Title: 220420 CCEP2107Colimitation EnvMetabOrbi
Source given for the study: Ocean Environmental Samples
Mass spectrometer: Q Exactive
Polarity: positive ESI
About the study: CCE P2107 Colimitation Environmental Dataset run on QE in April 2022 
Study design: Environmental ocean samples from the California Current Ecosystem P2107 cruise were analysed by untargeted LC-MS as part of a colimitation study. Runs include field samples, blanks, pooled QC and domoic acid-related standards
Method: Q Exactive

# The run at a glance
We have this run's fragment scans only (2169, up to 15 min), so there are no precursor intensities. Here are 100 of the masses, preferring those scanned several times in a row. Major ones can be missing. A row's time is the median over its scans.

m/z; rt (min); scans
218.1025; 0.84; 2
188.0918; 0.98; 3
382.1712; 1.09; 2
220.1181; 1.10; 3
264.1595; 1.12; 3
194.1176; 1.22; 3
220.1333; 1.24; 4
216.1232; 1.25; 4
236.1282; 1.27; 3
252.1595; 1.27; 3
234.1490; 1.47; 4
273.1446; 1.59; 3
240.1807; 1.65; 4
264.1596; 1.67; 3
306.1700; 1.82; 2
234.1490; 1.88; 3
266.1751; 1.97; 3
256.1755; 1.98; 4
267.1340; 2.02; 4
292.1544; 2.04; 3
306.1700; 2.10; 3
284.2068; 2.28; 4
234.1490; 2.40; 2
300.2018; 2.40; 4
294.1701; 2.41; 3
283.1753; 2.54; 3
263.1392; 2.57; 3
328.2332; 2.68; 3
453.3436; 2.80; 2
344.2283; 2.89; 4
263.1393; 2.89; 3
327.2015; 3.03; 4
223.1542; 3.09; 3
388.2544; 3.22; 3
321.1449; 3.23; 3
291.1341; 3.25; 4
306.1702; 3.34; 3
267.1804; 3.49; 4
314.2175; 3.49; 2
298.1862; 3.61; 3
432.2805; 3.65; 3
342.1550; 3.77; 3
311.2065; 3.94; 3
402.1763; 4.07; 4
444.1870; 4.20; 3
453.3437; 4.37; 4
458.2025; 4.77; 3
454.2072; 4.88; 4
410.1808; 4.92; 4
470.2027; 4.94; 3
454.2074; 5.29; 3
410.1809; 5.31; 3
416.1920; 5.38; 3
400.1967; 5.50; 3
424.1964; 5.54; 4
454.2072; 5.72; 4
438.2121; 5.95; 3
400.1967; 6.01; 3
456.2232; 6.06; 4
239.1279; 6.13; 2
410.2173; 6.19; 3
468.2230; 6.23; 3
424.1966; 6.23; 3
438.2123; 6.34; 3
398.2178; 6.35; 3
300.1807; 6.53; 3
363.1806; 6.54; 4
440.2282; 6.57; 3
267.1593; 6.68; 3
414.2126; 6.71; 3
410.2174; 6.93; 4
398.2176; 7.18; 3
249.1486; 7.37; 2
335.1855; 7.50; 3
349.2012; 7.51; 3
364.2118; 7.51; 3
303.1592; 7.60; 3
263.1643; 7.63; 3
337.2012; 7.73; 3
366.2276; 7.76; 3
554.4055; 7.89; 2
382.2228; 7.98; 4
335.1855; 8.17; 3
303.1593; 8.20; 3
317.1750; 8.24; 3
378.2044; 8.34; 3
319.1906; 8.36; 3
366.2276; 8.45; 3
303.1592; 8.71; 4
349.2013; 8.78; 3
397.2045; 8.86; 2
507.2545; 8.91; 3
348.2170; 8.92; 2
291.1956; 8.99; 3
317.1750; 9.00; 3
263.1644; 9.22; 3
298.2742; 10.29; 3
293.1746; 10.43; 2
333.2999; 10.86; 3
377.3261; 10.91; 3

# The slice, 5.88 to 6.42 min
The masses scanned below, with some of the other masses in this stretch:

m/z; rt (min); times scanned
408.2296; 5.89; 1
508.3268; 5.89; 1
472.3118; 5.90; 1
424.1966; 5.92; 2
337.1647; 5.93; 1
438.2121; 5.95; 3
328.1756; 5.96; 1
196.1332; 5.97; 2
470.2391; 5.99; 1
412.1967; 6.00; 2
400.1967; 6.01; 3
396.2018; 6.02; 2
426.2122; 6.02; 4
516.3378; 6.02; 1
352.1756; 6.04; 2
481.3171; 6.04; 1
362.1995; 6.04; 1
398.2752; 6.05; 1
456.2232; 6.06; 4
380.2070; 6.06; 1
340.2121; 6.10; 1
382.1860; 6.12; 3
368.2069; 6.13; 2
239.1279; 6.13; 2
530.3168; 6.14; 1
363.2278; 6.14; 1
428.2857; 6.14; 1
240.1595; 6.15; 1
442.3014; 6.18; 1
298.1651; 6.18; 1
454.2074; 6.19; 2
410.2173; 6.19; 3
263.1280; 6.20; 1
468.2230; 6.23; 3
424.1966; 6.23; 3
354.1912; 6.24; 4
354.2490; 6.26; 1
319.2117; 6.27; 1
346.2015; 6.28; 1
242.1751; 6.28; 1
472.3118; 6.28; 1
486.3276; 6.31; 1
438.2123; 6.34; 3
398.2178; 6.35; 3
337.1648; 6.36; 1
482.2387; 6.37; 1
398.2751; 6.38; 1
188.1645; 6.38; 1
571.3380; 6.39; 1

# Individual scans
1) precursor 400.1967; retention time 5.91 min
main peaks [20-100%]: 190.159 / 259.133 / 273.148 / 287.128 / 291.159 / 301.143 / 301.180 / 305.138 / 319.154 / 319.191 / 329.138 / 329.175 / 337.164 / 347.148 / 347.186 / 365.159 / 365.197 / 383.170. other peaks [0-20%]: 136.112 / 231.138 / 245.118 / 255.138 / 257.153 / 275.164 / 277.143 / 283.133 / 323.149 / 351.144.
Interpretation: Ion formula C19H30NO8+; adduct and structure open.
Assigned peaks: 190.159: C13H20N+; 231.138: C15H19O2+; 255.138: C17H19O2+; 257.153: C17H21O2+; 259.133: C16H19O3+; 273.148: C17H21O3+; 275.164: C17H23O3+; 277.143: C16H21O4+; 283.133: C18H19O3+; 287.128: C17H19O4+; 291.159: C17H23O4+; 301.143: C18H21O4+; 305.138: C17H21O5+; 319.154: C18H23O5+; 323.149: C17H23O6+ (C2H7NO2 lost); 329.138: C19H21O5+; 337.164: C18H25O6+ (CH5NO2 lost); 347.148: C19H23O6+ (2 H2O + NH3 lost); 351.144: C18H23O7+; 365.159: C19H25O7+ (H2O + NH3 lost); 383.170: C19H27O8+ (NH3 lost)

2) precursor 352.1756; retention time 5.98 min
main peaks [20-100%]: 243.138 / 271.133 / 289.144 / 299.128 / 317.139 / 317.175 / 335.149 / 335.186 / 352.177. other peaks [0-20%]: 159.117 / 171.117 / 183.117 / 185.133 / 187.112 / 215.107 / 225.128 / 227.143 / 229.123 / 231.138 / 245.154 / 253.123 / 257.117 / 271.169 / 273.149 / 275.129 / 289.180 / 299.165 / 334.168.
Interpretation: Ion formula C18H26NO6+; adduct and structure open.
Assigned peaks: 159.117: C12H15+; 171.117: C13H15+; 183.117: C14H15+; 185.133: C14H17+; 187.112: C13H15O+; 215.107: C14H15O2+; 225.128: C16H17O+; 227.143: C16H19O+; 229.123: C15H17O2+; 231.138: C15H19O2+; 243.138: C16H19O2+; 245.154: C16H21O2+; 253.123: C17H17O2+; 257.117: C16H17O3+; 271.133: C17H19O3+; 273.149: C17H21O3+ (CH5NO3 lost); 275.129: C16H19O4+ (C2H7NO2 lost); 289.144: C17H21O4+ (CH5NO2 lost); 299.128: C18H19O4+ (2 H2O + NH3 lost); 317.139: C18H21O5+ (H2O + NH3 lost); 335.149: C18H23O6+ (NH3 lost); 352.177: precursor

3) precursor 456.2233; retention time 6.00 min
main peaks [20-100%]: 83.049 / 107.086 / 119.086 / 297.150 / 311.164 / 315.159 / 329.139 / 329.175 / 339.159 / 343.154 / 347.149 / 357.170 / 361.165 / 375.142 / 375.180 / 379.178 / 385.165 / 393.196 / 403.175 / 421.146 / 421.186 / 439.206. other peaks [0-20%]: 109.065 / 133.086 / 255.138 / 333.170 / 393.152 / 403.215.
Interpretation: C22H34NO9+; most likely C22H30O9 as [M+NH4]+. No structure assigned.
Assigned peaks: 83.049: C5H7O+; 107.086: C8H11+; 109.065: C7H9O+; 119.086: C9H11+; 297.150: C19H21O3+; 311.164: C20H23O3+; 315.159: C19H23O4+; 329.139: C19H21O5+; 329.175: C20H25O4+; 333.170: C19H25O5+; 339.159: C21H23O4+; 343.154: C20H23O5+; 347.149: C19H23O6+; 357.170: C21H25O5+; 361.165: C20H25O6+; 375.180: C21H27O6+; 385.165: C22H25O6+; 403.175: C22H27O7+ (2 H2O + NH3 lost); 421.186: C22H29O8+ (H2O + NH3 lost)

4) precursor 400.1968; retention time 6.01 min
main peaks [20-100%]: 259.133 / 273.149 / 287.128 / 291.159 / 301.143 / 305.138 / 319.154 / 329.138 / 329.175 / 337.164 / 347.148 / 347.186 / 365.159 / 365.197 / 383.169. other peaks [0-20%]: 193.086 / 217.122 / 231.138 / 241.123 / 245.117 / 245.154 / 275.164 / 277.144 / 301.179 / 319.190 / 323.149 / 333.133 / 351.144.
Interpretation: C19H30NO8+; most likely C19H26O8 as [M+NH4]+. No structure assigned.
Assigned peaks: 193.086: C11H13O3+; 217.122: C14H17O2+; 231.138: C15H19O2+; 241.123: C16H17O2+; 245.154: C16H21O2+; 259.133: C16H19O3+; 273.149: C17H21O3+; 275.164: C17H23O3+; 277.144: C16H21O4+; 287.128: C17H19O4+; 291.159: C17H23O4+; 301.143: C18H21O4+; 305.138: C17H21O5+; 319.154: C18H23O5+; 323.149: C17H23O6+ (C2H7NO2 lost); 329.138: C19H21O5+; 333.133: C18H21O6+; 337.164: C18H25O6+ (CH5NO2 lost); 347.148: C19H23O6+ (2 H2O + NH3 lost); 351.144: C18H23O7+; 365.159: C19H25O7+ (H2O + NH3 lost)

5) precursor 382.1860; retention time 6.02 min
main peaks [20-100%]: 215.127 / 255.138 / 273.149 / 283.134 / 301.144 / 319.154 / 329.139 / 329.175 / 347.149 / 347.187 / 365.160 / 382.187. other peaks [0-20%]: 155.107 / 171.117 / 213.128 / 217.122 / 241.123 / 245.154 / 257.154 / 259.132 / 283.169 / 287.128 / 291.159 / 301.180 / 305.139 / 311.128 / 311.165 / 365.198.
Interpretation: C19H28NO7+; most likely C19H24O7 as [M+NH4]+. No structure assigned.
Assigned peaks: 155.107: C9H15O2+; 171.117: C13H15+; 213.128: C15H17O+; 215.127: C11H19O4+; 217.122: C14H17O2+; 241.123: C16H17O2+; 245.154: C16H21O2+; 255.138: C17H19O2+; 257.154: C17H21O2+; 273.149: C17H21O3+; 283.134: C18H19O3+; 287.128: C17H19O4+; 291.159: C17H23O4+ (C2H5NO3 lost); 301.144: C18H21O4+; 305.139: C17H21O5+ (C2H7NO2 lost); 311.128: C19H19O4+; 319.154: C18H23O5+ (CH5NO2 lost); 329.139: C19H21O5+ (2 H2O + NH3 lost); 347.149: C19H23O6+ (H2O + NH3 lost); 365.160: C19H25O7+ (NH3 lost); 382.187: precursor

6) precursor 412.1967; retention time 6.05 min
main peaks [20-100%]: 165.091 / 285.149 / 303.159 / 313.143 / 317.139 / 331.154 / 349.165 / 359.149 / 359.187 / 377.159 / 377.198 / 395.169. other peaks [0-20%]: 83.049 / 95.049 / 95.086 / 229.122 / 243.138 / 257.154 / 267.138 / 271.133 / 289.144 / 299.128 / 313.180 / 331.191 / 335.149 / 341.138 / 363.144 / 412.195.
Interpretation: C20H30NO8+; most likely C20H26O8 as [M+NH4]+. No structure assigned.
Assigned peaks: 83.049: C5H7O+; 95.049: C6H7O+; 95.086: C7H11+; 165.091: C10H13O2+; 229.122: C15H17O2+; 243.138: C16H19O2+; 257.154: C17H21O2+; 267.138: C18H19O2+; 271.133: C17H19O3+; 285.149: C18H21O3+; 289.144: C17H21O4+; 299.128: C18H19O4+; 303.159: C18H23O4+; 313.143: C19H21O4+; 317.139: C18H21O5+; 331.154: C19H23O5+; 335.149: C18H23O6+ (C2H7NO2 lost); 341.138: C20H21O5+; 349.165: C19H25O6+ (CH5NO2 lost); 359.149: C20H23O6+ (2 H2O + NH3 lost); 363.144: C19H23O7+; 377.159: C20H25O7+ (H2O + NH3 lost); 395.169: C20H27O8+ (NH3 lost); 412.195: precursor

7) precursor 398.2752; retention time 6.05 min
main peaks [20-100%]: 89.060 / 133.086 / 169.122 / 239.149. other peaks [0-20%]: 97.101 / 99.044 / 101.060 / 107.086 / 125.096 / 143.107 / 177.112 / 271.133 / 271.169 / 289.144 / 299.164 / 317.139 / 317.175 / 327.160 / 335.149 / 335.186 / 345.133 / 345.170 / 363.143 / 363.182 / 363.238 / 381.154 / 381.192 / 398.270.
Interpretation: C18H40NO8+; most likely C18H36O8 as [M+NH4]+. No structure assigned. Class: Fatty Acyls.
Assigned peaks: 89.060: C4H9O2+; 97.101: C7H13+; 99.044: C5H7O2+; 125.096: C8H13O+; 169.122: C10H17O2+; 177.112: C8H17O4+; 239.149: C10H23O6+; 363.238: C18H35O7+ (H2O + NH3 lost)

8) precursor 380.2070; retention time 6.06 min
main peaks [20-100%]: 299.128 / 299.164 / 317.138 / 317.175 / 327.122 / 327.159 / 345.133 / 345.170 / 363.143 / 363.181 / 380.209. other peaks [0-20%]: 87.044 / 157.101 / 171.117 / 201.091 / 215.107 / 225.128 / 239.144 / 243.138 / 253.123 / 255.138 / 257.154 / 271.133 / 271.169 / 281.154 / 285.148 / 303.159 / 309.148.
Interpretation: C20H30NO6+; most likely C20H26O6 as [M+NH4]+. No structure assigned.
Assigned peaks: 87.044: C4H7O2+; 157.101: C12H13+; 171.117: C13H15+; 201.091: C13H13O2+; 215.107: C14H15O2+; 239.144: C17H19O+; 243.138: C16H19O2+; 253.123: C17H17O2+; 255.138: C17H19O2+; 257.154: C17H21O2+; 271.133: C17H19O3+; 271.169: C18H23O2+; 281.154: C19H21O2+; 285.148: C18H21O3+; 299.128: C18H19O4+; 299.164: C19H23O3+; 303.159: C18H23O4+ (C2H7NO2 lost); 309.148: C20H21O3+; 317.138: C18H21O5+; 317.175: C19H25O4+ (CH5NO2 lost); 327.159: C20H23O4+ (2 H2O + NH3 lost); 345.170: C20H25O5+ (H2O + NH3 lost); 363.181: C20H27O6+ (NH3 lost); 380.209: precursor

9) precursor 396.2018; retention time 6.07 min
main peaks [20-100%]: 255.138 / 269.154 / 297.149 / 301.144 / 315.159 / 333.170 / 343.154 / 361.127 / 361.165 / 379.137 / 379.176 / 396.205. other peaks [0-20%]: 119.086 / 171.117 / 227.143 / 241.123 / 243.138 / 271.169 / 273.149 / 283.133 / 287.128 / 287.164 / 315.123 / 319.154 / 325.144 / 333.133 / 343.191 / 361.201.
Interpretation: C20H30NO7+; most likely C20H26O7 as [M+NH4]+. No structure assigned.
Assigned peaks: 119.086: C9H11+; 171.117: C13H15+; 227.143: C16H19O+; 243.138: C16H19O2+; 255.138: C17H19O2+; 269.154: C18H21O2+; 271.169: C18H23O2+; 273.149: C17H21O3+; 283.133: C18H19O3+; 287.128: C17H19O4+; 287.164: C18H23O3+; 297.149: C19H21O3+; 301.144: C18H21O4+; 315.123: C18H19O5+; 315.159: C19H23O4+; 319.154: C18H23O5+ (C2H7NO2 lost); 325.144: C20H21O4+; 333.133: C18H21O6+; 333.170: C19H25O5+ (CH5NO2 lost); 343.154: C20H23O5+ (2 H2O + NH3 lost); 361.165: C20H25O6+ (H2O + NH3 lost); 379.176: C20H27O7+ (NH3 lost); 396.205: precursor

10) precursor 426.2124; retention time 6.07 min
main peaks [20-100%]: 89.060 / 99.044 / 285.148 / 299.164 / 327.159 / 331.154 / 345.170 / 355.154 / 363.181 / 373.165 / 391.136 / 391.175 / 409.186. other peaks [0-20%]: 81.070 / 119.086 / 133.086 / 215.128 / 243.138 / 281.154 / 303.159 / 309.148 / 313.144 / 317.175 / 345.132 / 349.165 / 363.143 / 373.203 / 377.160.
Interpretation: C21H32NO8+; most likely C21H28O8 as [M+NH4]+. No structure assigned.
Assigned peaks: 81.070: C6H9+; 89.060: C4H9O2+; 99.044: C5H7O2+; 119.086: C9H11+; 215.128: C11H19O4+; 243.138: C16H19O2+; 281.154: C19H21O2+; 285.148: C18H21O3+; 299.164: C19H23O3+; 303.159: C18H23O4+; 309.148: C20H21O3+; 313.144: C19H21O4+; 317.175: C19H25O4+; 327.159: C20H23O4+; 331.154: C19H23O5+; 345.170: C20H25O5+; 349.165: C19H25O6+ (C2H7NO2 lost); 355.154: C21H23O5+; 363.181: C20H27O6+ (CH5NO2 lost); 373.165: C21H25O6+ (2 H2O + NH3 lost); 377.160: C20H25O7+; 391.175: C21H27O7+ (H2O + NH3 lost); 409.186: C21H29O8+ (NH3 lost)

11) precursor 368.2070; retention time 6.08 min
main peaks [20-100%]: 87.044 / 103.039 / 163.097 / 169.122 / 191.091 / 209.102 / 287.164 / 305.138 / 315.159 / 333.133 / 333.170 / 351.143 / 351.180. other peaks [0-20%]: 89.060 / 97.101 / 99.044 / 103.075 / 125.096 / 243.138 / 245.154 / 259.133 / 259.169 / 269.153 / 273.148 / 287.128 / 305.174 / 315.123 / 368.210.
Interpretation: C19H30NO6+; most likely C19H26O6 as [M+NH4]+. No structure assigned.
Assigned peaks: 87.044: C4H7O2+; 89.060: C4H9O2+; 97.101: C7H13+; 99.044: C5H7O2+; 103.039: C4H7O3+; 103.075: C5H11O2+; 125.096: C8H13O+; 163.097: C7H15O4+; 169.122: C10H17O2+; 191.091: C8H15O5+; 209.102: C8H17O6+; 243.138: C16H19O2+; 245.154: C16H21O2+; 259.133: C16H19O3+; 259.169: C17H23O2+; 269.153: C18H21O2+; 273.148: C17H21O3+; 287.128: C17H19O4+; 287.164: C18H23O3+; 305.138: C17H21O5+; 305.174: C18H25O4+ (CH5NO2 lost); 315.159: C19H23O4+ (2 H2O + NH3 lost); 333.170: C19H25O5+ (H2O + NH3 lost); 351.180: C19H27O6+ (NH3 lost); 368.210: precursor

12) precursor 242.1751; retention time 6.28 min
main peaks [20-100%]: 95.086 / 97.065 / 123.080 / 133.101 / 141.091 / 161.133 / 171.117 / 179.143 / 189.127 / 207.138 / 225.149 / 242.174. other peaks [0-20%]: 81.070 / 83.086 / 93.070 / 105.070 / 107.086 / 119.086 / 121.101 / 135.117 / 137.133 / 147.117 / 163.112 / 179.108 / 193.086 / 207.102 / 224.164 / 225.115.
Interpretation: Ion formula C13H24NO3+; adduct and structure open.
Assigned peaks: 81.070: C6H9+; 83.086: C6H11+; 93.070: C7H9+; 95.086: C7H11+; 97.065: C6H9O+; 105.070: C8H9+; 107.086: C8H11+; 119.086: C9H11+; 123.080: C8H11O+; 135.117: C10H15+; 137.133: C10H17+; 141.091: C8H13O2+; 147.117: C11H15+; 161.133: C12H17+; 163.112: C11H15O+; 171.117: C13H15+; 179.108: C11H15O2+; 179.143: C12H19O+ (CH5NO2 lost); 189.127: C13H17O+ (2 H2O + NH3 lost); 207.138: C13H19O2+ (H2O + NH3 lost); 224.164: C13H22NO2+ (H2O lost); 225.149: C13H21O3+ (NH3 lost); 242.174: precursor

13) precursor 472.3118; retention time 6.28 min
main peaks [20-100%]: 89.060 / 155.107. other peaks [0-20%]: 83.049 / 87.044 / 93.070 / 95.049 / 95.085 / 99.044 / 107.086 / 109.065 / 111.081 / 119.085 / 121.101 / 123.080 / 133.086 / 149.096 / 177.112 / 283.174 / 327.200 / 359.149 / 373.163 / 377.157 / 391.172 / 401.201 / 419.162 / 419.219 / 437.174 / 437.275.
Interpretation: C21H46NO10+; most likely C21H42O10 as [M+NH4]+. No structure assigned.
Assigned peaks: 89.060: C4H9O2+; 99.044: C5H7O2+; 155.107: C9H15O2+; 177.112: C8H17O4+

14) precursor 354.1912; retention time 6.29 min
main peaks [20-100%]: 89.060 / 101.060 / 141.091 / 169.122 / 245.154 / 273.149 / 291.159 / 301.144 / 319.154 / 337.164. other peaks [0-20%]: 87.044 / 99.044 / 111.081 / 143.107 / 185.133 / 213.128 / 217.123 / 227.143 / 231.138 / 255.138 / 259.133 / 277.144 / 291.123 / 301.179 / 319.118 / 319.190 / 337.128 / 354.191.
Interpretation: C18H28NO6+; most likely C18H24O6 as [M+NH4]+. No structure assigned.
Assigned peaks: 87.044: C4H7O2+; 89.060: C4H9O2+; 99.044: C5H7O2+; 101.060: C5H9O2+; 111.081: C7H11O+; 141.091: C8H13O2+; 143.107: C8H15O2+; 169.122: C10H17O2+; 185.133: C14H17+; 213.128: C15H17O+; 217.123: C14H17O2+; 227.143: C16H19O+; 231.138: C15H19O2+; 245.154: C16H21O2+; 255.138: C17H19O2+; 259.133: C16H19O3+; 273.149: C17H21O3+; 277.144: C16H21O4+ (C2H7NO2 lost); 291.123: C16H19O5+; 291.159: C17H23O4+ (CH5NO2 lost); 301.144: C18H21O4+ (2 H2O + NH3 lost); 319.154: C18H23O5+ (H2O + NH3 lost); 337.164: C18H25O6+ (NH3 lost); 354.191: precursor

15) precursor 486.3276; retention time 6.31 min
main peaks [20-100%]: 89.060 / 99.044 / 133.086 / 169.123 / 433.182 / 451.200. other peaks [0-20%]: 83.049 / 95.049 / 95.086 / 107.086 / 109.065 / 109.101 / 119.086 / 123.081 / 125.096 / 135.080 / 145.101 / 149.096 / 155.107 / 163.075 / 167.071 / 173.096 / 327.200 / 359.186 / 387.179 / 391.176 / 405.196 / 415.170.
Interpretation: C22H48NO10+; most likely C22H44O10 as [M+NH4]+. No structure assigned.
Assigned peaks: 83.049: C5H7O+; 89.060: C4H9O2+; 95.049: C6H7O+; 95.086: C7H11+; 99.044: C5H7O2+; 107.086: C8H11+; 109.065: C7H9O+; 109.101: C8H13+; 119.086: C9H11+; 123.081: C8H11O+; 125.096: C8H13O+; 135.080: C9H11O+; 149.096: C10H13O+; 155.107: C9H15O2+; 163.075: C10H11O2+; 167.071: C9H11O3+; 169.123: C10H17O2+; 173.096: C12H13O+

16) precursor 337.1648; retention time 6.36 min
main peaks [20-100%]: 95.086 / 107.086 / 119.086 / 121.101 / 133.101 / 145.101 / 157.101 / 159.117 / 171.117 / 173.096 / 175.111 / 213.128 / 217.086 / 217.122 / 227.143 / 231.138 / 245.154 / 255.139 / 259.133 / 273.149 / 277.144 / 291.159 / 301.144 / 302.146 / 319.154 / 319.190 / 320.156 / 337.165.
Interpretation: Ion formula C18H25O6+; adduct and structure open.
Assigned peaks: 95.086: C7H11+; 107.086: C8H11+; 119.086: C9H11+; 157.101: C12H13+; 159.117: C12H15+; 171.117: C13H15+; 173.096: C12H13O+; 175.111: C12H15O+; 213.128: C15H17O+; 217.086: C13H13O3+; 217.122: C14H17O2+; 227.143: C16H19O+; 231.138: C15H19O2+; 245.154: C16H21O2+ (C2H4O4 lost); 255.139: C17H19O2+; 259.133: C16H19O3+ (C2H6O3 lost); 273.149: C17H21O3+ (CH2O2 + H2O lost); 277.144: C16H21O4+ (C2H4O2 lost); 291.159: C17H23O4+ (CH2O2 lost); 301.144: C18H21O4+ (2 H2O lost); 319.154: C18H23O5+ (H2O lost); 337.165: precursor

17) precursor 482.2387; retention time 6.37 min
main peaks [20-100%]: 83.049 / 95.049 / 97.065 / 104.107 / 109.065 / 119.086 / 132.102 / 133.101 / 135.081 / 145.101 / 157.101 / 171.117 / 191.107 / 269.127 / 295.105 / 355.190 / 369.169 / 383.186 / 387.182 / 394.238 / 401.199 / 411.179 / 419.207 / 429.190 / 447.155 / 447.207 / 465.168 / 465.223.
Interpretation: Ion formula C24H36NO9+; adduct and structure open.
Assigned peaks: 83.049: C5H7O+; 95.049: C6H7O+; 97.065: C6H9O+; 109.065: C7H9O+; 119.086: C9H11+; 135.081: C9H11O+; 157.101: C12H13+; 171.117: C13H15+; 191.107: C12H15O2+; 295.105: C14H17NO6+•; 355.190: C22H27O4+; 383.186: C23H27O5+; 419.207: C23H31O7+ (CH5NO2 lost)

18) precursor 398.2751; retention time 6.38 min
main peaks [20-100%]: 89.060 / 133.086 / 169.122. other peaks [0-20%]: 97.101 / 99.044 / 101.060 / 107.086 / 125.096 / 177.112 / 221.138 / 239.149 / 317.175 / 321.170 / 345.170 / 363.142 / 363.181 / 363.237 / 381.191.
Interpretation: C18H40NO8+; most likely C18H36O8 as [M+NH4]+. No structure assigned.
Assigned peaks: 89.060: C4H9O2+; 99.044: C5H7O2+; 169.122: C10H17O2+; 177.112: C8H17O4+; 221.138: C10H21O5+; 239.149: C10H23O6+; 363.237: C18H35O7+ (H2O + NH3 lost)

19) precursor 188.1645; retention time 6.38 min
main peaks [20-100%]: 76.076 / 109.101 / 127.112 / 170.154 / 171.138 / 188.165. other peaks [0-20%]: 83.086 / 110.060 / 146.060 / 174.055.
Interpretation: Ion formula C10H22NO2+; adduct and structure open.
Assigned peaks: 76.076: C3H10NO+; 109.101: C8H13+; 127.112: C8H15O+ (C2H7NO lost); 170.154: C10H20NO+ (H2O lost); 171.138: C10H19O2+ (NH3 lost); 188.165: precursor

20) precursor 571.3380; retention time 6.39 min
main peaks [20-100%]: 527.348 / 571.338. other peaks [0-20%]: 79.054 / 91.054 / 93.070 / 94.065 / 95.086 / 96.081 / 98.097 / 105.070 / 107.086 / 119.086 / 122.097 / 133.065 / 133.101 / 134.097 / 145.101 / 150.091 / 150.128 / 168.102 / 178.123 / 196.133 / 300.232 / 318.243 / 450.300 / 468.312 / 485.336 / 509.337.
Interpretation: C32H47N2O7+; most likely C32H46N2O7 as [M+H]+. No structure assigned.
Assigned peaks: 93.070: C7H9+; 94.065: C6H8N+; 96.081: C6H10N+; 98.097: C6H12N+; 105.070: C8H9+; 107.086: C8H11+; 119.086: C9H11+; 133.065: C9H9O+; 150.091: C9H12NO+; 150.128: C10H16N+; 178.123: C11H16NO+; 196.133: C11H18NO2+; 318.243: C20H32NO2+; 450.300: C29H40NO3+; 509.337: C31H45N2O4+ (CH2O3 lost); 527.348: C31H47N2O5+ (CO2 lost); 571.338: precursor

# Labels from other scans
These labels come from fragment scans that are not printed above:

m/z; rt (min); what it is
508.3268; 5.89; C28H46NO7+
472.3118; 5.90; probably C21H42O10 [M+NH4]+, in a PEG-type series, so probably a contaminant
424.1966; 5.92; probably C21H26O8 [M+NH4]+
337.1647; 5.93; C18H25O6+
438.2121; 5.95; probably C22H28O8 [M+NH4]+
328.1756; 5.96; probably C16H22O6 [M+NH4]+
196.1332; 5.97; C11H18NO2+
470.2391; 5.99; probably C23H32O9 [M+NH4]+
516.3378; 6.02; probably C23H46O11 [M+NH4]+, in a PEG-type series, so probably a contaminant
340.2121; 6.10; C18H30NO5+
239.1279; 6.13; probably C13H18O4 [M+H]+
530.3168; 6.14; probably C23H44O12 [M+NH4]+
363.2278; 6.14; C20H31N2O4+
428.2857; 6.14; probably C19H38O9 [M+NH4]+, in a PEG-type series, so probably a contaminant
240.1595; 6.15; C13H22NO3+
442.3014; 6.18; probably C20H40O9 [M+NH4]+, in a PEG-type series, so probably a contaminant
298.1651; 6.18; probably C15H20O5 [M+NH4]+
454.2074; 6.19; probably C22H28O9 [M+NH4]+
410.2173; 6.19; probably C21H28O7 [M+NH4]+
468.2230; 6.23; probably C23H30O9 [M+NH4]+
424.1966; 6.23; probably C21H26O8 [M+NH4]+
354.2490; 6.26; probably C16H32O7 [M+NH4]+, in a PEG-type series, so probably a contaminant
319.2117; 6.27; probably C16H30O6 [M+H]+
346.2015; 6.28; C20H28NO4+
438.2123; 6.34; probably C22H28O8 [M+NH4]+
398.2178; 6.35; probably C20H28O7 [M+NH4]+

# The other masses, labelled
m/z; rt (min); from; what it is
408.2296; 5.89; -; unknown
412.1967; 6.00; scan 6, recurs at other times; probably C20H26O8 [M+NH4]+ (perhaps background, or a peak's tail)
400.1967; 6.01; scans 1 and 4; probably C19H26O8 [M+NH4]+
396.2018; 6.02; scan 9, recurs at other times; probably C20H26O7 [M+NH4]+ (perhaps background, or a peak's tail)
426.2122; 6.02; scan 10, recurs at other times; probably C21H28O8 [M+NH4]+ (perhaps background, or a peak's tail)
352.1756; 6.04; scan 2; C18H26NO6+
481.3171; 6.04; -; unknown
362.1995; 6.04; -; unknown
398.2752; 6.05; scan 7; probably C18H36O8 [M+NH4]+, in a PEG-type series, so probably a contaminant
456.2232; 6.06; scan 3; probably C22H30O9 [M+NH4]+
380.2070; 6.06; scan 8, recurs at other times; probably C20H26O6 [M+NH4]+ (perhaps background, or a peak's tail)
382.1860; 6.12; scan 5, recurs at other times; probably C19H24O7 [M+NH4]+ (perhaps background, or a peak's tail)
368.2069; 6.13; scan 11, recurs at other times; probably C19H26O6 [M+NH4]+ (perhaps background, or a peak's tail)
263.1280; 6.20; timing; probably [M+H-H2O]+ of the molecule that gives 298.1651 (C15H20O5)
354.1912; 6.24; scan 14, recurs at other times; probably C18H24O6 [M+NH4]+ (perhaps background, or a peak's tail)
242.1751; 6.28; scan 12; C13H24NO3+
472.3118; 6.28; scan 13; probably C21H42O10 [M+NH4]+, in a PEG-type series, so probably a contaminant
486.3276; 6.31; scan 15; probably C22H44O10 [M+NH4]+, in a PEG-type series, so probably a contaminant
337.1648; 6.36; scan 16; C18H25O6+
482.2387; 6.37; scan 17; C24H36NO9+
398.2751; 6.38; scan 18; probably C18H36O8 [M+NH4]+, in a PEG-type series, so probably a contaminant
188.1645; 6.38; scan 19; C10H22NO2+
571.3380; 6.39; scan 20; probably C32H46N2O7 [M+H]+

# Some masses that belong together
- At 6.18 min, 2 masses probably come from one molecule, C15H20O5: 298.1651 [M+NH4]+ and 263.1280 [M+H-H2O]+.